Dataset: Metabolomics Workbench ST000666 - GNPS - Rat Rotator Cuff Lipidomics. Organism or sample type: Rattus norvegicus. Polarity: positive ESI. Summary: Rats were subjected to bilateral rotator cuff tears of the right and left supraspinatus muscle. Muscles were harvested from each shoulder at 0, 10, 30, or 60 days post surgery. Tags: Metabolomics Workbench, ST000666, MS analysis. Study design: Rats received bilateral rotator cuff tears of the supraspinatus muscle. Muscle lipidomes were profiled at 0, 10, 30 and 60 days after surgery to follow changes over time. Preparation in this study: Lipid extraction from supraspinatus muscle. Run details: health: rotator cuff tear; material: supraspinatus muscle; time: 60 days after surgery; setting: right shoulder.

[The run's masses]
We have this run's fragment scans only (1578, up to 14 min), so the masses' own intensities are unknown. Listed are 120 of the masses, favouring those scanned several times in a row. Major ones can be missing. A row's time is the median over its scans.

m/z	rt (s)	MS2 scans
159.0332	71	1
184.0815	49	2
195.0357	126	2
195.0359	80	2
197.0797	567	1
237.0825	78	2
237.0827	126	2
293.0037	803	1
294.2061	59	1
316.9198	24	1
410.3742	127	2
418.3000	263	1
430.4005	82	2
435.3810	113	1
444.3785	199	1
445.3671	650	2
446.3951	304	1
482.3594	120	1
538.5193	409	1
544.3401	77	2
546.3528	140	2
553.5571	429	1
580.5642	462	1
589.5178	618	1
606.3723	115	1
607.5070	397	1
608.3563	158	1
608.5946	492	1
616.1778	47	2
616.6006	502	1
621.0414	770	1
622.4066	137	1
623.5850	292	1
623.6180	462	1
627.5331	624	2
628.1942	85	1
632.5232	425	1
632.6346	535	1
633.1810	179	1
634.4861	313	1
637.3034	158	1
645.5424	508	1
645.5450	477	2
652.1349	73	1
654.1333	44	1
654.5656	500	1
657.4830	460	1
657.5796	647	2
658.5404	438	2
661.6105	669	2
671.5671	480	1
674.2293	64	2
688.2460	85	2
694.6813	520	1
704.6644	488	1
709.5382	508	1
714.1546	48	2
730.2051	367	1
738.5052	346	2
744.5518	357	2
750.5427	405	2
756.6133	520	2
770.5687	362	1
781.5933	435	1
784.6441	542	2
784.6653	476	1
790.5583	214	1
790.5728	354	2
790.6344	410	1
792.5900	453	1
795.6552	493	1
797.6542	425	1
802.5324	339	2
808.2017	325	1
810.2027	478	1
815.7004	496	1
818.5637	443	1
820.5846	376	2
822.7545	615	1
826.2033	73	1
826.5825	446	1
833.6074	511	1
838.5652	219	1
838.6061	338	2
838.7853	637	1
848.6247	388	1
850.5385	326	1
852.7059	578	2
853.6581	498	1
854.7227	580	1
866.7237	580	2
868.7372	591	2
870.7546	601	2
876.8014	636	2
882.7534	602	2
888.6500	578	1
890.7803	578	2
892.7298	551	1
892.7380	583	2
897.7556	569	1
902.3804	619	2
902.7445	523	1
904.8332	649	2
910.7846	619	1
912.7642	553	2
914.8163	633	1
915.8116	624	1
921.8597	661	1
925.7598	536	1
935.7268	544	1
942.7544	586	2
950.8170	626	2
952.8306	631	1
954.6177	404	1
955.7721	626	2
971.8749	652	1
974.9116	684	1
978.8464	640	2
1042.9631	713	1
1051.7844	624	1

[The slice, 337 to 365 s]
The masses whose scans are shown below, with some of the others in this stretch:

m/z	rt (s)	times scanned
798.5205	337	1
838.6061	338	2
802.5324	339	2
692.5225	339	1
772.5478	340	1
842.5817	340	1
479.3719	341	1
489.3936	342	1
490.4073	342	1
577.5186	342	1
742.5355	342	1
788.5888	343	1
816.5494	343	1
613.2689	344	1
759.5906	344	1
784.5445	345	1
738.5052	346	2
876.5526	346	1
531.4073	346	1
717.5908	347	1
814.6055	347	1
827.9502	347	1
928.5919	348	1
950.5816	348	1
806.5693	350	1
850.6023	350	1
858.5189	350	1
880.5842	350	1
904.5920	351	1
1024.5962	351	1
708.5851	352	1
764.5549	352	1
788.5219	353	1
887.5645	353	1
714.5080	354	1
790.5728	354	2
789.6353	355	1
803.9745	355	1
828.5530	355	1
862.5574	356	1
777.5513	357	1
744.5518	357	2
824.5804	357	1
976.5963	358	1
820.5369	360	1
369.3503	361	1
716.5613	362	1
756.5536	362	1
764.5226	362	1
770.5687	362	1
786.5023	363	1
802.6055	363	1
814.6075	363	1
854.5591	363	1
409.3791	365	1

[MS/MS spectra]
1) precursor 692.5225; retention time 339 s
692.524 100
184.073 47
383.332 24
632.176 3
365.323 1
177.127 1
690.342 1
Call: phosphatidylcholine; PC 29:0; C37H74NO8P; [M+H]+.
Peak assignments: 692.524 C37H75NO8P+ (precursor); 184.073 C5H15NO4P+

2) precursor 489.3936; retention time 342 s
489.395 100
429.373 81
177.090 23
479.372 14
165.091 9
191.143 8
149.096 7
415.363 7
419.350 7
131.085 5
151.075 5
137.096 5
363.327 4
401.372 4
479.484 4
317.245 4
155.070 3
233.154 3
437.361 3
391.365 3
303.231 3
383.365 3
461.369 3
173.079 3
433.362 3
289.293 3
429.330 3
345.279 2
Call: The ion is C31H53O4+. Estimated probability 0.98.
Peak assignments: 489.395 C31H53O4+ (precursor); 437.361 C27H49O4+ (loss of C4H4); 429.373 C29H49O2+ (loss of C2H4O2); 363.327 C24H43O2+; 233.154 C15H21O2+; 191.143 C13H19O+; 177.090 C11H13O2+; 165.091 C10H13O2+; 155.070 C8H11O3+; 151.075 C9H11O2+; 149.096 C10H13O+; 137.096 C9H13O+; 131.085 C10H11+

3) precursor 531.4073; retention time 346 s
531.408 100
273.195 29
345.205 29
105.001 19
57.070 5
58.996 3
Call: Best ion formula, uncertain: C30H59O5S+.

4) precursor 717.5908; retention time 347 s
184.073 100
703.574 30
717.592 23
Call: Lipid: SM 35:1;O2 (C40H81N2O6P, [M+H]+).
Peak assignments: 717.592 C40H82N2O6P+ (precursor); 703.574 C39H80N2O6P+ (loss of CH2); 184.073 C5H15NO4P+

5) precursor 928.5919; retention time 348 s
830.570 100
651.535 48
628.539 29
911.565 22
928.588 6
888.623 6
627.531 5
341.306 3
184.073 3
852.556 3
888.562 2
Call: The ion is C49H87NO13P+. Estimated probability 0.90. Likely class: Glycerophospholipids.
Peak assignments: 928.588 C49H87NO13P+ (precursor); 911.565 C49H84O13P+ (loss of NH3); 830.570 C48H81NO8P+

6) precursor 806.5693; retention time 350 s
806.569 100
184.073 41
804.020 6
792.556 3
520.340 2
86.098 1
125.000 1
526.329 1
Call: Fragments are those of a phosphatidylcholine. Mass fits PC 38:6, C46H80NO8P, as [M+H]+. Sum composition; the individual chains are not resolved.
Peak assignments: 806.569 C46H81NO8P+ (precursor); 792.556 C45H79NO8P+ (loss of CH2); 520.340 C26H51NO7P+; 184.073 C5H15NO4P+

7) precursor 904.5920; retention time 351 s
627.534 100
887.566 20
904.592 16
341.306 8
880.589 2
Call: Lipid: PI 38:4 (C47H83O13P, [M+NH4]+).
Peak assignments: 904.592 C47H87NO13P+ (precursor); 887.566 C47H84O13P+ (loss of NH3); 627.534 C41H71O4+; 341.306 C21H41O3+

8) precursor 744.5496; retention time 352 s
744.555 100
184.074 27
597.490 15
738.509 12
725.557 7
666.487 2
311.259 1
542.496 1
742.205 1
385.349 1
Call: Best ion formula, uncertain: C41H79NO8P+. Estimated probability 0.79. Likely class: Glycerophospholipids.
Peak assignments: 744.555 C41H79NO8P+ (precursor); 666.487 C38H69NO6P+; 597.490 C39H65O4+; 311.259 C19H35O3+; 184.074 C5H15NO4P+

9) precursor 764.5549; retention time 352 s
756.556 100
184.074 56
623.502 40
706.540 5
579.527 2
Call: ether phosphatidylcholine; PC O-36:6; C44H78NO7P; [M+H]+.
Peak assignments: 184.074 C5H15NO4P+

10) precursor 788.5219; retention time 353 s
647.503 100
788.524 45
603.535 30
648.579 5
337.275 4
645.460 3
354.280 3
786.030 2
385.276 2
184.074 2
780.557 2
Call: [M+H]+ of PE 40:8, C45H74NO8P (rule-based lipid annotation).
Peak assignments: 788.524 C45H75NO8P+ (precursor); 647.503 C43H67O4+; 603.535 C39H71O4+

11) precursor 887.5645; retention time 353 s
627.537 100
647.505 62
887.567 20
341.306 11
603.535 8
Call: Elutes with scan 7, and the two masses fit one molecule, C47H83O13P, as [M+NH4]+ there and [M+H]+ here. That would make the ion C47H84O13P+.
Peak assignments: 887.567 C47H84O13P+ (precursor); 627.537 C41H71O4+; 603.535 C39H71O4+; 341.306 C21H41O3+

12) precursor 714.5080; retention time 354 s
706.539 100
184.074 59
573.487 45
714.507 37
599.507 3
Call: Best ion formula, uncertain: C39H73NO8P+. Estimated probability 0.71. Likely class: Glycerophospholipids. This scan alone may not settle the call.
Peak assignments: 714.507 C39H73NO8P+ (precursor); 573.487 C37H65O4+; 184.074 C5H15NO4P+

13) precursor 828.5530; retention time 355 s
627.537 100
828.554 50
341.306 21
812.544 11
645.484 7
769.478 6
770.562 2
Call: Likely formula C46H80NO8P ([M+Na]+, ion C46H80NNaO8P+). Estimated probability 0.70. Likely class: Glycerophospholipids. This scan alone may not settle the call.
Peak assignments: 828.554 C46H80NNaO8P+ (precursor); 769.478 C43H71NaO8P+ (loss of C3H9N); 627.537 C41H71O4+; 341.306 C21H41O3+

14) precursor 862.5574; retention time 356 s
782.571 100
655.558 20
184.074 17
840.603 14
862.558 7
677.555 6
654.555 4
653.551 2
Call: Best ion formula, uncertain: C48H81NO10P+.

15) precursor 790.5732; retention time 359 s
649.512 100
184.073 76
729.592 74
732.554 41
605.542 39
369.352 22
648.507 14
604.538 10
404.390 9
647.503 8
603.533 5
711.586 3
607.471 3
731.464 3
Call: A weak lead: PC O-36:4, C44H82NO7P, [M+Na]+. This ion alone may not settle the call. Estimated probability 0.64.
Peak assignments: 648.507 C37H72NNaO4P+; 404.390 C27H50NO+; 369.352 C27H45+

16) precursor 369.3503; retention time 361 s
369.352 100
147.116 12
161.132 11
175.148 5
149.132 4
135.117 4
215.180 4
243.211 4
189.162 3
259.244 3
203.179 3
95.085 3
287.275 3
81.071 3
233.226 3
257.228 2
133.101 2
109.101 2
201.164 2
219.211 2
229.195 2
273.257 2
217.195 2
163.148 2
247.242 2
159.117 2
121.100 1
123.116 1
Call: The ion is C27H45+. Estimated probability 1.00. Likely class: Steroids and steroid derivatives.
Peak assignments: 369.352 C27H45+ (precursor); 287.275 C21H35+ (loss of C6H10); 273.257 C20H33+ (loss of C7H12); 257.228 C19H29+; 247.242 C18H31+; 243.211 C18H27+; 233.226 C17H29+; 229.195 C17H25+; 219.211 C16H27+; 217.195 C16H25+; 215.180 C16H23+; 203.179 C15H23+; 201.164 C15H21+; 175.148 C13H19+; 163.148 C12H19+; 161.132 C12H17+; 159.117 C12H15+; 149.132 C11H17+; 147.116 C11H15+; 135.117 C10H15+; 133.101 C10H13+; 123.116 C9H15+; 121.100 C9H13+; 109.101 C8H13+; 95.085 C7H11+; 81.071 C6H9+

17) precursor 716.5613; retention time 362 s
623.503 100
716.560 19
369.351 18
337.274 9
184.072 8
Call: Candidate ion formulas, none certain: C47H74NO4+ 0.48; C40H79NO7P+ 0.33.

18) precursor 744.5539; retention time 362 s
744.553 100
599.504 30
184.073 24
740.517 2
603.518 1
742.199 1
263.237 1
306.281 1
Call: Best ion formula, uncertain: C41H79NO8P+. Estimated probability 0.79.
Peak assignments: 744.553 C41H79NO8P+ (precursor); 599.504 C39H67O4+; 184.073 C5H15NO4P+

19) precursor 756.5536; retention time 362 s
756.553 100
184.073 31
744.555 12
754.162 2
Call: Likely formula C42H78NO8P ([M+H]+, ion C42H79NO8P+). Estimated probability 0.90. Likely class: Glycerophospholipids.
Peak assignments: 756.553 C42H79NO8P+ (precursor); 184.073 C5H15NO4P+

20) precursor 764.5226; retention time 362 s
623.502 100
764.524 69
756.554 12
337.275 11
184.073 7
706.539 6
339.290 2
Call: The ion is C43H75NO8P+.

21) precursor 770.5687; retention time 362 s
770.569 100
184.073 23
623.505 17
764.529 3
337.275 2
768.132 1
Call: Best ion formula, uncertain: C43H81NO8P+. Estimated probability 0.85. Likely class: Glycerophospholipids.
Peak assignments: 770.569 C43H81NO8P+ (precursor); 623.505 C41H67O4+; 337.275 C21H37O3+; 184.073 C5H15NO4P+

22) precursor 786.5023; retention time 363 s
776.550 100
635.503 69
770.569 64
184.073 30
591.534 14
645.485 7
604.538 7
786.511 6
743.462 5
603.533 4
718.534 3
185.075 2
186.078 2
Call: The ion is C43H74NNaO8P+. This ion alone may not settle the call.

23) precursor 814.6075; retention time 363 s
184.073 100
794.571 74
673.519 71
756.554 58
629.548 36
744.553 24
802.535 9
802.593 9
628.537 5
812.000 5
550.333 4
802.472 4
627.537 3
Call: Best ion formula, uncertain: C44H85N3O8P+. This ion alone may not settle the call. Estimated probability 0.71.
Peak assignments: 756.554 C42H79NO8P+ (loss of C2H6N2); 744.553 C41H79NO8P+ (loss of C3H6N2); 673.519 C38H74O7P+; 184.073 C5H15NO4P+

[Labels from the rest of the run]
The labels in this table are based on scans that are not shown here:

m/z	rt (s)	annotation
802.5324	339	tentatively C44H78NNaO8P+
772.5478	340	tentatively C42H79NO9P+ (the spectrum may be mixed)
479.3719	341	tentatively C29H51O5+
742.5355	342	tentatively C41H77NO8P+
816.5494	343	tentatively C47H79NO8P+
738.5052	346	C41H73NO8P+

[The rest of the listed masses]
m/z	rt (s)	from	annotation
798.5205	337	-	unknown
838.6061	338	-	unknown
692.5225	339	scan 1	PC 29:0, C37H74NO8P [M+H]+
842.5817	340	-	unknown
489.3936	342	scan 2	C31H53O4+
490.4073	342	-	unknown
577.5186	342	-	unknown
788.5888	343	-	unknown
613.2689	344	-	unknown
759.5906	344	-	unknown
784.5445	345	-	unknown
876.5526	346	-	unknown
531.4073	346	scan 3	tentatively C30H59O5S+
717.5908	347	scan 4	SM 35:1;O2, C40H81N2O6P [M+H]+
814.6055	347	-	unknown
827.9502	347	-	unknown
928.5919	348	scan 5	C49H87NO13P+
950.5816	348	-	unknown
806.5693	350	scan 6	PC 38:6, C46H80NO8P [M+H]+
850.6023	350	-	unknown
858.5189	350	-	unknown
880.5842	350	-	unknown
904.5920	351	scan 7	PI 38:4, C47H83O13P [M+NH4]+
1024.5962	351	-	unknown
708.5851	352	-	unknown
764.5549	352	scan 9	PC O-36:6, C44H78NO7P [M+H]+
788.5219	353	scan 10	PE 40:8, C45H74NO8P [M+H]+
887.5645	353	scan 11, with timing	probably [M+H]+ of the molecule that gives 904.5920 (PI 38:4)
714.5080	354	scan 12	tentatively C39H73NO8P+
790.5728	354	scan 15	tentatively PC O-36:4, C44H82NO7P [M+Na]+
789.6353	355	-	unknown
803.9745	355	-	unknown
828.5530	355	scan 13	probably C46H80NO8P [M+Na]+
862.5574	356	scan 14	tentatively C48H81NO10P+
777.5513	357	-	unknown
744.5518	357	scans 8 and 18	tentatively C41H79NO8P+
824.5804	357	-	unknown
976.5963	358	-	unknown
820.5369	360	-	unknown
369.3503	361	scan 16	C27H45+
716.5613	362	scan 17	unknown
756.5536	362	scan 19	probably C42H78NO8P [M+H]+
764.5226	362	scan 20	probably C43H75NO8P+
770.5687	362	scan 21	tentatively C43H81NO8P+
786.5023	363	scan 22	probably C43H74NNaO8P+
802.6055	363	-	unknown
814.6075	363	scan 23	tentatively C44H85N3O8P+
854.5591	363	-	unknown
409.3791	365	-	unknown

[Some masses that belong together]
- At 351 s, 2 masses probably come from one molecule, PI 38:4 (C47H83O13P): 904.5920 [M+NH4]+ and 887.5645 [M+H]+.